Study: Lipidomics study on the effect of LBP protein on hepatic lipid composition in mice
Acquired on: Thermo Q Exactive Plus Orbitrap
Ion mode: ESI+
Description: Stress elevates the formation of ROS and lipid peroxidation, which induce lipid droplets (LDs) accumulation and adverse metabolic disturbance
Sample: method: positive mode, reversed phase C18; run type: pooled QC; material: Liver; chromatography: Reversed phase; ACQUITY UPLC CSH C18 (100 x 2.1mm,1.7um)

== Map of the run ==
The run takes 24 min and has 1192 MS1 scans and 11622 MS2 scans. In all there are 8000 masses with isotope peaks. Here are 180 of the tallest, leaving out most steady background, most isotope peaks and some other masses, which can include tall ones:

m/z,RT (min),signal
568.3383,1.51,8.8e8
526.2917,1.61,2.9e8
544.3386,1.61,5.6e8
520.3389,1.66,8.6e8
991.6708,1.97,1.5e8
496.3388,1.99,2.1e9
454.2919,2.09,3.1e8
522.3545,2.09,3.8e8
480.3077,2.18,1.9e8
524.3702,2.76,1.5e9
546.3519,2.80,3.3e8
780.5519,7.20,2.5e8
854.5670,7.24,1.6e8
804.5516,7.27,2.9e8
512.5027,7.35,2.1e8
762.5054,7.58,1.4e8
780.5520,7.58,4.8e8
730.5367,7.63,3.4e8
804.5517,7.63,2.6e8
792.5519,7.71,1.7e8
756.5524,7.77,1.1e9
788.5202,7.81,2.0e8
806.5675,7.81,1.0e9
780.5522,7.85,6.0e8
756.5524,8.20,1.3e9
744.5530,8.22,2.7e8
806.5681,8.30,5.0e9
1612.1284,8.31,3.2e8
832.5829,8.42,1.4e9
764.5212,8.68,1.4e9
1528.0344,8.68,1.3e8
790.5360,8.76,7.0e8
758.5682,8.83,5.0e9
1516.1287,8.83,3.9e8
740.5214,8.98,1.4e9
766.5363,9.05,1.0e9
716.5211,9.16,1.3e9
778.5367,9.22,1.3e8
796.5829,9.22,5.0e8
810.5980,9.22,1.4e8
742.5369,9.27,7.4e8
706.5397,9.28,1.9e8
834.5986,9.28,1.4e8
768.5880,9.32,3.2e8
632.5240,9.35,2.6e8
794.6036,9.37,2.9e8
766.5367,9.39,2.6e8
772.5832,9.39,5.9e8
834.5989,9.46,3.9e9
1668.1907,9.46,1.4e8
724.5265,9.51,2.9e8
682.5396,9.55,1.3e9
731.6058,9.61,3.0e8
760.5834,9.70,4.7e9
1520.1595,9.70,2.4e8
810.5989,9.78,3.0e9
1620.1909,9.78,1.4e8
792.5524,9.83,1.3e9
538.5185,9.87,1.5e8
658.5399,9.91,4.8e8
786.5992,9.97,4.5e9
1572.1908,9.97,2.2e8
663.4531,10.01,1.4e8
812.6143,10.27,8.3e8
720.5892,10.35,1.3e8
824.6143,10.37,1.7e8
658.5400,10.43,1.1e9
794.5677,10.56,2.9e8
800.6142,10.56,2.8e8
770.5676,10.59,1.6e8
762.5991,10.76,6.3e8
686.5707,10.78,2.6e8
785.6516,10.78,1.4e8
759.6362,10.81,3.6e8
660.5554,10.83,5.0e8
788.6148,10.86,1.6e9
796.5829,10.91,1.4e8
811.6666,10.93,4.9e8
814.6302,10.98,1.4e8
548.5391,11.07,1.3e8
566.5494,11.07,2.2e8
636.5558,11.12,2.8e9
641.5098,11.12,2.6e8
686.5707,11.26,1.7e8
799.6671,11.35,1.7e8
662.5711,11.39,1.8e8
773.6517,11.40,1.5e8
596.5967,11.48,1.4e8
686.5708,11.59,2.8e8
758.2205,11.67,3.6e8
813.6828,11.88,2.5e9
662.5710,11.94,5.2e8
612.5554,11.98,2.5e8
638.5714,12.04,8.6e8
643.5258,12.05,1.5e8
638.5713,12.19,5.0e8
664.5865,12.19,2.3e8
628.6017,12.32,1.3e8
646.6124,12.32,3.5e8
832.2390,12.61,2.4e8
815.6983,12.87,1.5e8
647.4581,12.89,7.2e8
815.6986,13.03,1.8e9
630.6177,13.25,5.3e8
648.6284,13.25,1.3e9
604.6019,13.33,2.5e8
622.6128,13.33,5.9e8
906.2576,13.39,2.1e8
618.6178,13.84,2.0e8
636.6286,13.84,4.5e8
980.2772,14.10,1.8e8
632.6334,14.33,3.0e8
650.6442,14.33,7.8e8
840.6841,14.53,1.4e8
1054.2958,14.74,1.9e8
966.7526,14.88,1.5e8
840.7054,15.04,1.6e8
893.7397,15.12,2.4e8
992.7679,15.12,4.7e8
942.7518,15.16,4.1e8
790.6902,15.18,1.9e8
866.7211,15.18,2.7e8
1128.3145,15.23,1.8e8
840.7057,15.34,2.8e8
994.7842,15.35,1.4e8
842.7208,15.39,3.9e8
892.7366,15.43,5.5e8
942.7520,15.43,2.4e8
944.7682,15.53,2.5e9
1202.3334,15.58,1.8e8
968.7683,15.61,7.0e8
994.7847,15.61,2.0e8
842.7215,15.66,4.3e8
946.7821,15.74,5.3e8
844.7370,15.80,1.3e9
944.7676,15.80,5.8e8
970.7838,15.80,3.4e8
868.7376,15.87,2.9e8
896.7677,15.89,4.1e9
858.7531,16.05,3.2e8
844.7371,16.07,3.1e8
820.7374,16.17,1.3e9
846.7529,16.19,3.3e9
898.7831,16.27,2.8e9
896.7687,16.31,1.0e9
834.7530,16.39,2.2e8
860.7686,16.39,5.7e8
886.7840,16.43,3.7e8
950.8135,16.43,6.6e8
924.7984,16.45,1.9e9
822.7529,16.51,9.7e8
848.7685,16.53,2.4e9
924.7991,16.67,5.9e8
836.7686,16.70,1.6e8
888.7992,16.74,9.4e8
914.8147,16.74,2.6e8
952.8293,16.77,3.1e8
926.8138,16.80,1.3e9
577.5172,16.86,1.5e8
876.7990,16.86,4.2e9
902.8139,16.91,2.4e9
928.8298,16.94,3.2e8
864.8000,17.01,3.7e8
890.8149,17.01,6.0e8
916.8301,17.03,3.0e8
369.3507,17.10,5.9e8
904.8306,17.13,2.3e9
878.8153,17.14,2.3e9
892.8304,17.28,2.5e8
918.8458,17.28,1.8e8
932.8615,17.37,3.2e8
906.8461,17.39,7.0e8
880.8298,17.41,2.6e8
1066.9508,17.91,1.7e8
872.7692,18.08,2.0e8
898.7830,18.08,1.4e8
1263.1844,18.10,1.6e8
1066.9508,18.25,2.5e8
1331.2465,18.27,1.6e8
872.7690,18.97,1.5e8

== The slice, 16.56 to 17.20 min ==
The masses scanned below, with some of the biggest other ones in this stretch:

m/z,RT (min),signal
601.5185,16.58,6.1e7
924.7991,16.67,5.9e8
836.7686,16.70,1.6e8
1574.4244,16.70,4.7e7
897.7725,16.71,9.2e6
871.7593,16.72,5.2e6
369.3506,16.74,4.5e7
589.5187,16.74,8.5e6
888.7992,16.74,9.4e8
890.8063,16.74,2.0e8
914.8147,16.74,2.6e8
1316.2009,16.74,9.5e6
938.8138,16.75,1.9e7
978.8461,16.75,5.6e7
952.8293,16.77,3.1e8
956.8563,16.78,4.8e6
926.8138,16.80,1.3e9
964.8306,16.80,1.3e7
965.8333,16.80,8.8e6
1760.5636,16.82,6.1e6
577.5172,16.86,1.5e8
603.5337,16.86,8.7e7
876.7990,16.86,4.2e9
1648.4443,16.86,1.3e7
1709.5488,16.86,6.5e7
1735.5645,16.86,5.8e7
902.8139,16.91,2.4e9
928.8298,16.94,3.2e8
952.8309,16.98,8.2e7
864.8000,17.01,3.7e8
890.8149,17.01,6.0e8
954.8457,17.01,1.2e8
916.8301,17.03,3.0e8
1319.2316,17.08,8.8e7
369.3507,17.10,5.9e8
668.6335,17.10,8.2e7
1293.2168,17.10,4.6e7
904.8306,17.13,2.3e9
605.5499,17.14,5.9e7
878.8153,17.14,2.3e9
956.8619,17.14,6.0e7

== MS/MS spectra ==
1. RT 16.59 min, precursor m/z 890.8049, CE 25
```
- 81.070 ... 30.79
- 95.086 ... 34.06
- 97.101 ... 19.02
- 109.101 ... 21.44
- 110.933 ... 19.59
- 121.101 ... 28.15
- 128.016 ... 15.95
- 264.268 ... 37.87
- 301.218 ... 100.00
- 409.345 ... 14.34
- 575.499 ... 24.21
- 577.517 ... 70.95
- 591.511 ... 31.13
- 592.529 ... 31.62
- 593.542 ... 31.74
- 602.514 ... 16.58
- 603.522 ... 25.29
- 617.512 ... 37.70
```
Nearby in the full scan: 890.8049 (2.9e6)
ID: Tentative composition C56H106NO6+. What was isolated is the M+2 isotope of that ion. Estimated probability 0.73.

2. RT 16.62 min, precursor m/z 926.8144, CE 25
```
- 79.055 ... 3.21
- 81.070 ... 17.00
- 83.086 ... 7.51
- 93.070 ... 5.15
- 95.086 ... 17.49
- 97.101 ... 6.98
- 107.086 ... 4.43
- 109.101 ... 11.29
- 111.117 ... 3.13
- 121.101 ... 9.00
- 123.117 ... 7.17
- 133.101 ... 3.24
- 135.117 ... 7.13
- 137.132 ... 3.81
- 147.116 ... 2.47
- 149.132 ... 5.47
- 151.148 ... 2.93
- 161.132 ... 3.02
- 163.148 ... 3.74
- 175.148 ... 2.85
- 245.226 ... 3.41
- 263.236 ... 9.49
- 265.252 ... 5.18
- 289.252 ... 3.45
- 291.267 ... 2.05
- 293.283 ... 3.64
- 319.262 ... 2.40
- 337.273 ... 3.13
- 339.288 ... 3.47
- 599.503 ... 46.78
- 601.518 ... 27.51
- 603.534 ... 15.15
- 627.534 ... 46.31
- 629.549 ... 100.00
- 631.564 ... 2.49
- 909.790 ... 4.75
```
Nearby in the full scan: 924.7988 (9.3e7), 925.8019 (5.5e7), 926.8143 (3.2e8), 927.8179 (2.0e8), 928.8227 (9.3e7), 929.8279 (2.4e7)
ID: Level 3: TG 56:5 | C59H104O6 | [M+NH4]+. Only the total of carbons and double bonds is known.
Assigned peaks: 81.070 C6H9+; 83.086 C6H11+; 93.070 C7H9+; 95.086 C7H11+; 97.101 C7H13+; 107.086 C8H11+; 109.101 C8H13+; 121.101 C9H13+; 123.117 C9H15+; 135.117 C10H15+; 149.132 C11H17+; 265.252 C18H33O+; 599.503 C39H67O4+; 601.518 C39H69O4+; 603.534 C39H71O4+; 627.534 C41H71O4+; 629.549 C41H73O4+; 909.790 C59H105O6+

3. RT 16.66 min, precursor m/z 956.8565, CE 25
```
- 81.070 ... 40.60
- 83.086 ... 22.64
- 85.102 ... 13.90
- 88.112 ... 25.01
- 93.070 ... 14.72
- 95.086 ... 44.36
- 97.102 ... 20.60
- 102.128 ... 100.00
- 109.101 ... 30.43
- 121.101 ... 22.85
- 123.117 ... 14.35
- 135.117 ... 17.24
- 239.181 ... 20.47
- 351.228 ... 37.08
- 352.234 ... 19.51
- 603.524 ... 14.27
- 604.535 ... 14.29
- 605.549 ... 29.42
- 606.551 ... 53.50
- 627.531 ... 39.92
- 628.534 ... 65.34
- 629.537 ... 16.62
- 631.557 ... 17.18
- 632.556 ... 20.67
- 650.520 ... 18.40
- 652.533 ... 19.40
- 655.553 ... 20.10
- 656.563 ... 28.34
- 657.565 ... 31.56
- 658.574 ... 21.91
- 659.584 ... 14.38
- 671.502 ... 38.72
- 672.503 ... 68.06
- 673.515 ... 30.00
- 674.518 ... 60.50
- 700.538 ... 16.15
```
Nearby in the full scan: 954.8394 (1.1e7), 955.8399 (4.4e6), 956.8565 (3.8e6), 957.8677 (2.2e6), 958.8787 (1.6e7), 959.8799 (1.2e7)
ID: Tentative composition C61H112NO6+. What was isolated is the M+2 isotope of that ion.

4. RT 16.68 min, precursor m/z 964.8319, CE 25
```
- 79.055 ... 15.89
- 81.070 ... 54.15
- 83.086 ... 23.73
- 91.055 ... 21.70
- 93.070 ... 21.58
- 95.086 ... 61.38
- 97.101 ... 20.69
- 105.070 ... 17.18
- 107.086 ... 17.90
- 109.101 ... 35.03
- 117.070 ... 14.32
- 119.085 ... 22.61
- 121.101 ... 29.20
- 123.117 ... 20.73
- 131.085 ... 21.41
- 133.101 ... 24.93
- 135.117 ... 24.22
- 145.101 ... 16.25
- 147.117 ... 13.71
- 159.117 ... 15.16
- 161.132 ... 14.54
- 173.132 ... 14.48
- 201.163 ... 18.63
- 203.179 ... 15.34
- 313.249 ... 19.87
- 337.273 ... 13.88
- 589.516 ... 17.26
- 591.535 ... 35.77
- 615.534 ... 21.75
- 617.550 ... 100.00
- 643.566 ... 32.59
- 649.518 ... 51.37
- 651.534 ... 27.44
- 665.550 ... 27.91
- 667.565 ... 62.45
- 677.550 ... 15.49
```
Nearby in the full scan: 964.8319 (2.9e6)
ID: [M+NH4]+ of TG 59:7, C62H106O6 (rule-based lipid annotation).
Assigned peaks: 79.055 C6H7+; 81.070 C6H9+; 83.086 C6H11+; 91.055 C7H7+; 93.070 C7H9+; 95.086 C7H11+; 97.101 C7H13+; 105.070 C8H9+; 107.086 C8H11+; 109.101 C8H13+; 117.070 C9H9+; 119.085 C9H11+; 121.101 C9H13+; 123.117 C9H15+; 131.085 C10H11+; 133.101 C10H13+; 135.117 C10H15+; 145.101 C11H13+; 147.117 C11H15+; 159.117 C12H15+; 161.132 C12H17+; 173.132 C13H17+; 201.163 C15H21+; 203.179 C15H23+; 591.535 C38H71O4+; 615.534 C40H71O4+; 617.550 C40H73O4+; 643.566 C42H75O4+; 649.518 C43H69O4+; 651.534 C43H71O4+; 665.550 C44H73O4+; 667.565 C44H75O4+; 677.550 C45H73O4+

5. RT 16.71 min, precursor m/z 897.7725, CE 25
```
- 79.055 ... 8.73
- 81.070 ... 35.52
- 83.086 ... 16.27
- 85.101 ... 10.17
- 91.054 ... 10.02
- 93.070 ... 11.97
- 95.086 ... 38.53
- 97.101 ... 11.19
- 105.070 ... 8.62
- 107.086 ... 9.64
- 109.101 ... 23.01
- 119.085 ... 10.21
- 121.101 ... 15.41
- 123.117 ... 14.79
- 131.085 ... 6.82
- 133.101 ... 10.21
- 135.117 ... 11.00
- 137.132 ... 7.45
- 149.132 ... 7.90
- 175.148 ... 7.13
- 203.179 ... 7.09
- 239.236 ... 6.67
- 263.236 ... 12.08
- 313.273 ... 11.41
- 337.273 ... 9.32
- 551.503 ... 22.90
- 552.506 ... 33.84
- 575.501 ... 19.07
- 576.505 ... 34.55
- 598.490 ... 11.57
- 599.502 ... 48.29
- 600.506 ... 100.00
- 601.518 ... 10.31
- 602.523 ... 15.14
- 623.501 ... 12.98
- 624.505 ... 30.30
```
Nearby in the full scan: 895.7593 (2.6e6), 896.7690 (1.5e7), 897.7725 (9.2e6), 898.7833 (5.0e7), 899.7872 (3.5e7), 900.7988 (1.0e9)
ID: The ion is C57H102NO6+. What was isolated is the M+1 isotope of that ion. Estimated probability 0.98.

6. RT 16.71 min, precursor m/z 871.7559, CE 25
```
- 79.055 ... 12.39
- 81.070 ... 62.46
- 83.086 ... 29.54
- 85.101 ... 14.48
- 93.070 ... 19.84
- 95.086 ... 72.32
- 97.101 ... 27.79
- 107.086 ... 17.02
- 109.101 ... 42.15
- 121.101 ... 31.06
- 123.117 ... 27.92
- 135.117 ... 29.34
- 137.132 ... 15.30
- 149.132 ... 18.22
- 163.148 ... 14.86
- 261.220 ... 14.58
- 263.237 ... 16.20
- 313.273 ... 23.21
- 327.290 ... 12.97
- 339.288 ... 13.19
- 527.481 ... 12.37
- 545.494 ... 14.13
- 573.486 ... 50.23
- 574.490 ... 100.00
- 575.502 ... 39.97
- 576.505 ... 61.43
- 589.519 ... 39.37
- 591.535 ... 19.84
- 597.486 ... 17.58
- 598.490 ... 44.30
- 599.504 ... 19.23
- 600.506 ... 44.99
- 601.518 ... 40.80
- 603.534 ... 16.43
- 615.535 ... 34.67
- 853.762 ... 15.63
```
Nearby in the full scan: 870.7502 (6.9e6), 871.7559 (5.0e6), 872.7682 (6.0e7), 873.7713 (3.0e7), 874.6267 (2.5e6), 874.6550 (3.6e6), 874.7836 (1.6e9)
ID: The ion is C55H100NO6+. Estimated probability 0.97. Class: Glycerolipids. What was isolated is the M+1 isotope of that ion.

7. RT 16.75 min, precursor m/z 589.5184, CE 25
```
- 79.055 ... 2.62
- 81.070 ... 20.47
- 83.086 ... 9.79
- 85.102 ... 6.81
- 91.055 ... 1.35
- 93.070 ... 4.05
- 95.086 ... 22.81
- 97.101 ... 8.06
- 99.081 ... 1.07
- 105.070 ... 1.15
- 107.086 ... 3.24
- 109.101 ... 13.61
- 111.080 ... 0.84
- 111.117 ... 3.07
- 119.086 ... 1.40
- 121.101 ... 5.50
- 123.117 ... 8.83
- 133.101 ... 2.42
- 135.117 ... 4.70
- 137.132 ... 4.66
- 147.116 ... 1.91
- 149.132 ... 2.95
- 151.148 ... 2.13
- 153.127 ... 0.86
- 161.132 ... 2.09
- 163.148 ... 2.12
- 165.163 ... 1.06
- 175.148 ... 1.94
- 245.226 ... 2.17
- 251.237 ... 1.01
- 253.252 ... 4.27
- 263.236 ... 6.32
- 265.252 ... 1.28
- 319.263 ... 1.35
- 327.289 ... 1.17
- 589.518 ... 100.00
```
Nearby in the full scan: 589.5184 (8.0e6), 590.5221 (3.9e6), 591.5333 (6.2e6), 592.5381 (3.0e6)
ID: The ion is C38H69O4+. Estimated probability 0.92. Class: Glycerolipids.
Assigned peaks: 79.055 C6H7+; 81.070 C6H9+; 83.086 C6H11+; 85.102 C6H13+; 91.055 C7H7+; 93.070 C7H9+; 95.086 C7H11+; 97.101 C7H13+; 99.081 C6H11O+; 105.070 C8H9+; 107.086 C8H11+; 109.101 C8H13+; 111.117 C8H15+; 119.086 C9H11+; 121.101 C9H13+; 123.117 C9H15+; 133.101 C10H13+; 135.117 C10H15+; 137.132 C10H17+; 147.116 C11H15+; 149.132 C11H17+; 151.148 C11H19+; 161.132 C12H17+; 163.148 C12H19+; 165.163 C12H21+; 175.148 C13H19+; 245.226 C18H29+; 251.237 C17H31O+; 253.252 C17H33O+; 263.236 C18H31O+; 265.252 C18H33O+; 319.263 C21H35O2+; 327.289 C20H39O3+; 589.518 precursor

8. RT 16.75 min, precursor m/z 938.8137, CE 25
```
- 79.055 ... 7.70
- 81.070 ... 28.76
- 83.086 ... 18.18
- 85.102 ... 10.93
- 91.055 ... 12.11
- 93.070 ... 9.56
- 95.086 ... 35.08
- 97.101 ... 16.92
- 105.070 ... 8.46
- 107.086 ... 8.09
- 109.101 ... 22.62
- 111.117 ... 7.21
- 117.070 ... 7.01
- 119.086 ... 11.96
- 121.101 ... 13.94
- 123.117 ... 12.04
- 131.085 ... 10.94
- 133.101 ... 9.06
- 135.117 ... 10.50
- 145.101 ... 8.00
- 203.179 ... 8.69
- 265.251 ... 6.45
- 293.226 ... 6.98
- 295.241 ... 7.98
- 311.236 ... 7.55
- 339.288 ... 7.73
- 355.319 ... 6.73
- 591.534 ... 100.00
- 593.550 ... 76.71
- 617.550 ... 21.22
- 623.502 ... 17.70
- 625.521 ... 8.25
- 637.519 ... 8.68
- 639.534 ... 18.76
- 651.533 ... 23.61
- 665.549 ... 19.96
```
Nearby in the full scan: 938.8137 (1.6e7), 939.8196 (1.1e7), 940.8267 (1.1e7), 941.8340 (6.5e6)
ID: Ion C60H108NO6+, likely [M+NH4]+ of C60H104O6; structure open. Estimated probability 0.96. Class: Glycerolipids.
Assigned peaks: 79.055 C6H7+; 81.070 C6H9+; 83.086 C6H11+; 85.102 C6H13+; 91.055 C7H7+; 93.070 C7H9+; 95.086 C7H11+; 97.101 C7H13+; 105.070 C8H9+; 107.086 C8H11+; 109.101 C8H13+; 111.117 C8H15+; 117.070 C9H9+; 119.086 C9H11+; 121.101 C9H13+; 123.117 C9H15+; 131.085 C10H11+; 133.101 C10H13+; 135.117 C10H15+; 145.101 C11H13+; 203.179 C15H23+; 293.226 C22H29+; 339.288 C21H39O3+; 591.534 C38H71O4+; 593.550 C38H73O4+; 617.550 C40H73O4+; 623.502 C41H67O4+; 625.521 C41H69O4+; 637.519 C42H69O4+; 639.534 C42H71O4+; 651.533 C43H71O4+; 665.549 C44H73O4+

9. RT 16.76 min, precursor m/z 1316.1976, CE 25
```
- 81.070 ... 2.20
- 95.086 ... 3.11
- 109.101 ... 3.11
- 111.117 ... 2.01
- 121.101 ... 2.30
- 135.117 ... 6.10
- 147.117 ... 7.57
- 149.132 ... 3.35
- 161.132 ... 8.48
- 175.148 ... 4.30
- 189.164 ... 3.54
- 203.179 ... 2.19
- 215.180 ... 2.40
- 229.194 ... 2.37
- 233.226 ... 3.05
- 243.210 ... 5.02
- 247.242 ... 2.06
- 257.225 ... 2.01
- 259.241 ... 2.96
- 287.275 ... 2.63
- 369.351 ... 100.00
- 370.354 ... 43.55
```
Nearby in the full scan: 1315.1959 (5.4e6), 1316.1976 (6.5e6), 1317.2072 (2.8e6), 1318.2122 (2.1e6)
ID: By mass alone: 161.132 C12H17+, 147.117 C11H15+, 135.117 C10H15+.

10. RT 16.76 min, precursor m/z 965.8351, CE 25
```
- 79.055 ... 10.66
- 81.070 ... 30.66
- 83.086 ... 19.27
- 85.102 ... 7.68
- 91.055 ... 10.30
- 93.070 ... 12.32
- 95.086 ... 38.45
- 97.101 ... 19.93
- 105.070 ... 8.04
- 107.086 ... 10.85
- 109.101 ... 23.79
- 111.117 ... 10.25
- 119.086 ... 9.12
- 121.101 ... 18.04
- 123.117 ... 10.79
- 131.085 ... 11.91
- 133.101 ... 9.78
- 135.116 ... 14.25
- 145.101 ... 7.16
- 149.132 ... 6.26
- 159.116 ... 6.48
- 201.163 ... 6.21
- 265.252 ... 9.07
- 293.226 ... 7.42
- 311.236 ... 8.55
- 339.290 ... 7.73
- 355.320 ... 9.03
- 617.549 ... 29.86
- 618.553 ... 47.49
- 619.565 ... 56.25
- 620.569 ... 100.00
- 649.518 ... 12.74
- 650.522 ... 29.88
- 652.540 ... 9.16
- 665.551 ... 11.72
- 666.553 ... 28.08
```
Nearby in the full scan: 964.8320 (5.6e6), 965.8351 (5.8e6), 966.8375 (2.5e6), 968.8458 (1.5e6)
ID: The ion is C62H110NO6+. Estimated probability 0.98. Class: Glycerolipids. What was isolated is the M+1 isotope of that ion.

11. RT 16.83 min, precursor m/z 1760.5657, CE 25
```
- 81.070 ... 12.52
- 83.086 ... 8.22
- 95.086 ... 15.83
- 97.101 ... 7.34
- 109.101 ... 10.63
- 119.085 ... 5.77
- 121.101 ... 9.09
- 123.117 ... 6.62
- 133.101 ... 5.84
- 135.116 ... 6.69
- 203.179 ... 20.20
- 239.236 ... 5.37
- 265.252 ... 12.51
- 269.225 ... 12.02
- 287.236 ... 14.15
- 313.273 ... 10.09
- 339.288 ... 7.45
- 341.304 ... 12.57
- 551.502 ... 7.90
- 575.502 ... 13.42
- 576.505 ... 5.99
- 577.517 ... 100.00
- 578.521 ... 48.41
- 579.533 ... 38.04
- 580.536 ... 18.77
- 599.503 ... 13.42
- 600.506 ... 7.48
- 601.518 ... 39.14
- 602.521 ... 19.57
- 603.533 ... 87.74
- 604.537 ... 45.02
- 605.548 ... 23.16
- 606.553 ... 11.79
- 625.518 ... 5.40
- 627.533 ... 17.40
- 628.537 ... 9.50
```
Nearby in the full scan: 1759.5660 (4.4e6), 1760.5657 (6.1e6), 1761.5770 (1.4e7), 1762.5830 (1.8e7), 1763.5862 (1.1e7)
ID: Tentative composition C114H208NaO10+. This ion alone may not settle the call. Some main peaks are unassigned, so the spectrum may be mixed.

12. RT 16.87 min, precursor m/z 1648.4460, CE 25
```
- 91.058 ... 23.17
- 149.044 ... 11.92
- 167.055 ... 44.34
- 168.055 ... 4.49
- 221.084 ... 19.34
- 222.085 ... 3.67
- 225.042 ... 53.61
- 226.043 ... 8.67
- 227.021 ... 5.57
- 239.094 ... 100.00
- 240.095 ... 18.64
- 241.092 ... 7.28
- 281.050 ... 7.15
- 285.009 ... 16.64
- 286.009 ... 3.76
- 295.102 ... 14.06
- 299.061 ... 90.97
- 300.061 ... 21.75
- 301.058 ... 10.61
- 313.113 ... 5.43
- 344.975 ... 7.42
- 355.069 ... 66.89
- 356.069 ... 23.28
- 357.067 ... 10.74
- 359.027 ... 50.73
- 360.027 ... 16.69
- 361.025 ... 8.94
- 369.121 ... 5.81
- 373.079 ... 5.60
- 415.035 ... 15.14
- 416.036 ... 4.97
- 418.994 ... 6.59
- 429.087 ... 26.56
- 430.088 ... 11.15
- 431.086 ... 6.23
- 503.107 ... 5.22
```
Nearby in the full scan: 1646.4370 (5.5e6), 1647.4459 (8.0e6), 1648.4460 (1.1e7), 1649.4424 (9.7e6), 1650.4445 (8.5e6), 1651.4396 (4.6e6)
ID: Reads as siloxane background ion. Estimated probability 0.95.

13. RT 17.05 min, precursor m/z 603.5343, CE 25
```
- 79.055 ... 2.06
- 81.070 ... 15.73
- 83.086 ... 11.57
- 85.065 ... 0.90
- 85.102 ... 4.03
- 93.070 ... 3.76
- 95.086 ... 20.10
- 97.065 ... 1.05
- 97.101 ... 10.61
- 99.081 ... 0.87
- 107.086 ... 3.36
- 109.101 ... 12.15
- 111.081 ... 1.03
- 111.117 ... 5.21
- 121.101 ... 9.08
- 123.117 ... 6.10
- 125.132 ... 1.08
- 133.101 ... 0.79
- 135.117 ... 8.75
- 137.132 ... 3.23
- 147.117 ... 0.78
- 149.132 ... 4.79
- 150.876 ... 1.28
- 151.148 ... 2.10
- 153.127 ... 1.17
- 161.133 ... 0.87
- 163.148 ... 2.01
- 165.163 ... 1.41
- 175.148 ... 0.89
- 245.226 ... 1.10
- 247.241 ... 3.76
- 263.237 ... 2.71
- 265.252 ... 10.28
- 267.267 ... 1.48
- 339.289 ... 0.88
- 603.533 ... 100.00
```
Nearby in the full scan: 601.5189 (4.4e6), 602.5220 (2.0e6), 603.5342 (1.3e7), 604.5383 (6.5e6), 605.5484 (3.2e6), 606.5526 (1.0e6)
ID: The ion is C39H71O4+. Estimated probability 1.00.
Assigned peaks: 79.055 C6H7+; 81.070 C6H9+; 83.086 C6H11+; 85.065 C5H9O+; 85.102 C6H13+; 93.070 C7H9+; 95.086 C7H11+; 97.065 C6H9O+; 97.101 C7H13+; 99.081 C6H11O+; 107.086 C8H11+; 109.101 C8H13+; 111.081 C7H11O+; 111.117 C8H15+; 121.101 C9H13+; 123.117 C9H15+; 125.132 C9H17+; 135.117 C10H15+; 137.132 C10H17+; 149.132 C11H17+; 151.148 C11H19+; 153.127 C10H17O+; 161.133 C12H17+; 163.148 C12H19+; 165.163 C12H21+; 175.148 C13H19+; 245.226 C18H29+; 263.237 C18H31O+; 265.252 C18H33O+; 339.289 C21H39O3+; 603.533 precursor

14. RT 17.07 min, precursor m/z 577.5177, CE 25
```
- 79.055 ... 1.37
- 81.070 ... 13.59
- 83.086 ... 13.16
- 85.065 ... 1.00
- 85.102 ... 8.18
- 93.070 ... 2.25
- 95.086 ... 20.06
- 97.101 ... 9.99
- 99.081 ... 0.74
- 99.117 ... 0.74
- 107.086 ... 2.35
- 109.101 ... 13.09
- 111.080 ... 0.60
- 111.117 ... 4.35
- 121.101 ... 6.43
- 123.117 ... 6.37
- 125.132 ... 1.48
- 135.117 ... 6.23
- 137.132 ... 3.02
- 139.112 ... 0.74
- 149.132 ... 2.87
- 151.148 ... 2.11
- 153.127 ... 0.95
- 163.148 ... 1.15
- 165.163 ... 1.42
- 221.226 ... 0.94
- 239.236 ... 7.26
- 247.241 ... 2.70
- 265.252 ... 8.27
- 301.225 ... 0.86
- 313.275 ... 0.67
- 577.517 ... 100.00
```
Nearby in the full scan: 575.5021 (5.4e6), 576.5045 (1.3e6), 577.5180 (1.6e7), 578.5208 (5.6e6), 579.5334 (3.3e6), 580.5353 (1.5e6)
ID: The ion is C37H69O4+. Estimated probability 1.00.
Assigned peaks: 79.055 C6H7+; 81.070 C6H9+; 83.086 C6H11+; 85.065 C5H9O+; 85.102 C6H13+; 93.070 C7H9+; 95.086 C7H11+; 97.101 C7H13+; 107.086 C8H11+; 109.101 C8H13+; 111.117 C8H15+; 121.101 C9H13+; 123.117 C9H15+; 125.132 C9H17+; 135.117 C10H15+; 137.132 C10H17+; 149.132 C11H17+; 151.148 C11H19+; 153.127 C10H17O+; 163.148 C12H19+; 165.163 C12H21+; 221.226 C16H29+; 247.241 C18H31+; 265.252 C18H33O+; 577.517 precursor

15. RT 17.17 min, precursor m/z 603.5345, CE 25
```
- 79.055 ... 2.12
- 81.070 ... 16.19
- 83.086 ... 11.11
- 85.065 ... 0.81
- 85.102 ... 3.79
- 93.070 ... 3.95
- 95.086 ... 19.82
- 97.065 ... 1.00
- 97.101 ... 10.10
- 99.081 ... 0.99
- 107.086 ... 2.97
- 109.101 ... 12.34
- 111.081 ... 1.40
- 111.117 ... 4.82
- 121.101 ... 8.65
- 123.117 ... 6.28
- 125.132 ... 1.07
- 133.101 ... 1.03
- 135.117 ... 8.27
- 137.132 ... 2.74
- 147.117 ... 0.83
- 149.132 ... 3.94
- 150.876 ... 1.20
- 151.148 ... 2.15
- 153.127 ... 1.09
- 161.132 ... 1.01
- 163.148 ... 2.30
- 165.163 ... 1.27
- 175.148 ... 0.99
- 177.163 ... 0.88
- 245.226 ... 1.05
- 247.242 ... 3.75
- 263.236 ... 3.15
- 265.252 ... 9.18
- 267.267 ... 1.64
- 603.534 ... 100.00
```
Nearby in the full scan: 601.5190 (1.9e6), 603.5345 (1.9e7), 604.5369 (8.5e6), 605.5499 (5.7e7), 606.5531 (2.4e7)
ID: The ion is C39H71O4+. Estimated probability 0.99. Class: Glycerolipids.
Assigned peaks: 79.055 C6H7+; 81.070 C6H9+; 83.086 C6H11+; 85.065 C5H9O+; 85.102 C6H13+; 93.070 C7H9+; 95.086 C7H11+; 97.065 C6H9O+; 97.101 C7H13+; 99.081 C6H11O+; 107.086 C8H11+; 109.101 C8H13+; 111.081 C7H11O+; 111.117 C8H15+; 121.101 C9H13+; 123.117 C9H15+; 125.132 C9H17+; 133.101 C10H13+; 135.117 C10H15+; 137.132 C10H17+; 147.117 C11H15+; 149.132 C11H17+; 151.148 C11H19+; 161.132 C12H17+; 163.148 C12H19+; 165.163 C12H21+; 175.148 C13H19+; 245.226 C18H29+; 247.242 C18H31+; 263.236 C18H31O+; 265.252 C18H33O+; 603.534 precursor

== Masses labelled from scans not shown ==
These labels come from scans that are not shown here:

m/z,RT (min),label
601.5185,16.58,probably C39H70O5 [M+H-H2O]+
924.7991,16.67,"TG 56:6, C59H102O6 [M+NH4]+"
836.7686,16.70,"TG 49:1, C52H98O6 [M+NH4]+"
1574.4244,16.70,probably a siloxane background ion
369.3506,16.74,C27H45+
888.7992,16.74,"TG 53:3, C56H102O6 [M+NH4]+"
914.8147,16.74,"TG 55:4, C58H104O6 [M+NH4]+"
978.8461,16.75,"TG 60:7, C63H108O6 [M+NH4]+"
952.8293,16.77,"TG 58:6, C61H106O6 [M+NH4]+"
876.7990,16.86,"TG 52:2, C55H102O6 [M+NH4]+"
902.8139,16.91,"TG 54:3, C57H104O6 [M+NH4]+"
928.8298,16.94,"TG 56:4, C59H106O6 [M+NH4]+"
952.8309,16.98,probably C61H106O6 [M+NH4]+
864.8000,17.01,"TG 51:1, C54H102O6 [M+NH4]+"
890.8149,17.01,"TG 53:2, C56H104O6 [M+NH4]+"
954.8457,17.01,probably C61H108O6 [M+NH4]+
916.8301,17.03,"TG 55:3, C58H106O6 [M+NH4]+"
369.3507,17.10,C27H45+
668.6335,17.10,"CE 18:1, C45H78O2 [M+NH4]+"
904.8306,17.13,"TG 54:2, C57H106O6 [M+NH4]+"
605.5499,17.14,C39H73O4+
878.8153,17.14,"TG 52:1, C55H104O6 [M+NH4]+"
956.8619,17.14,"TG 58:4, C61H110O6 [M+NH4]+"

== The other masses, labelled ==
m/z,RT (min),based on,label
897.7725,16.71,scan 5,perhaps an isotope peak of C57H102NO6+
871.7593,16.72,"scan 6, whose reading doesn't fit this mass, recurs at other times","unknown (perhaps background, or a peak's tail)"
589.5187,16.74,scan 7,C38H69O4+
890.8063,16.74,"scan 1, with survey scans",probably an isotope peak of 888.7992
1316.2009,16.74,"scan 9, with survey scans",probably an isotope peak of 1315.1982
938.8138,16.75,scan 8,probably C60H104O6 [M+NH4]+
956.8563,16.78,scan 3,perhaps an isotope peak of C61H112NO6+
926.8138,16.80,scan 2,"TG 56:5, C59H104O6 [M+NH4]+"
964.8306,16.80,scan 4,"TG 59:7, C62H106O6 [M+NH4]+"
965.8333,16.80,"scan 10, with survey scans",probably an isotope peak of 964.8306
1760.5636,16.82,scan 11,tentatively C114H208NaO10+ (the spectrum may be mixed)
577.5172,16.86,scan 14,C37H69O4+
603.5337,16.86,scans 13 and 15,C39H71O4+
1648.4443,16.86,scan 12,probably a siloxane background ion
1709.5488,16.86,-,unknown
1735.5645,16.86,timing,probably [2M+NH4]+ of the molecule that gives 876.7990 (TG 52:2)
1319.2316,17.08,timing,probably [2M+NH4]+ of the molecule that gives 668.6335 (CE 18:1)
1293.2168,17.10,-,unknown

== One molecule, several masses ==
- At 16.86 min, 2 masses probably come from one molecule, TG 52:2 (C55H102O6): 876.7990 [M+NH4]+ and 1735.5645 [2M+NH4]+.
- At 17.10 min, 2 masses probably come from one molecule, CE 18:1 (C45H78O2): 668.6335 [M+NH4]+ and 1319.2316 [2M+NH4]+.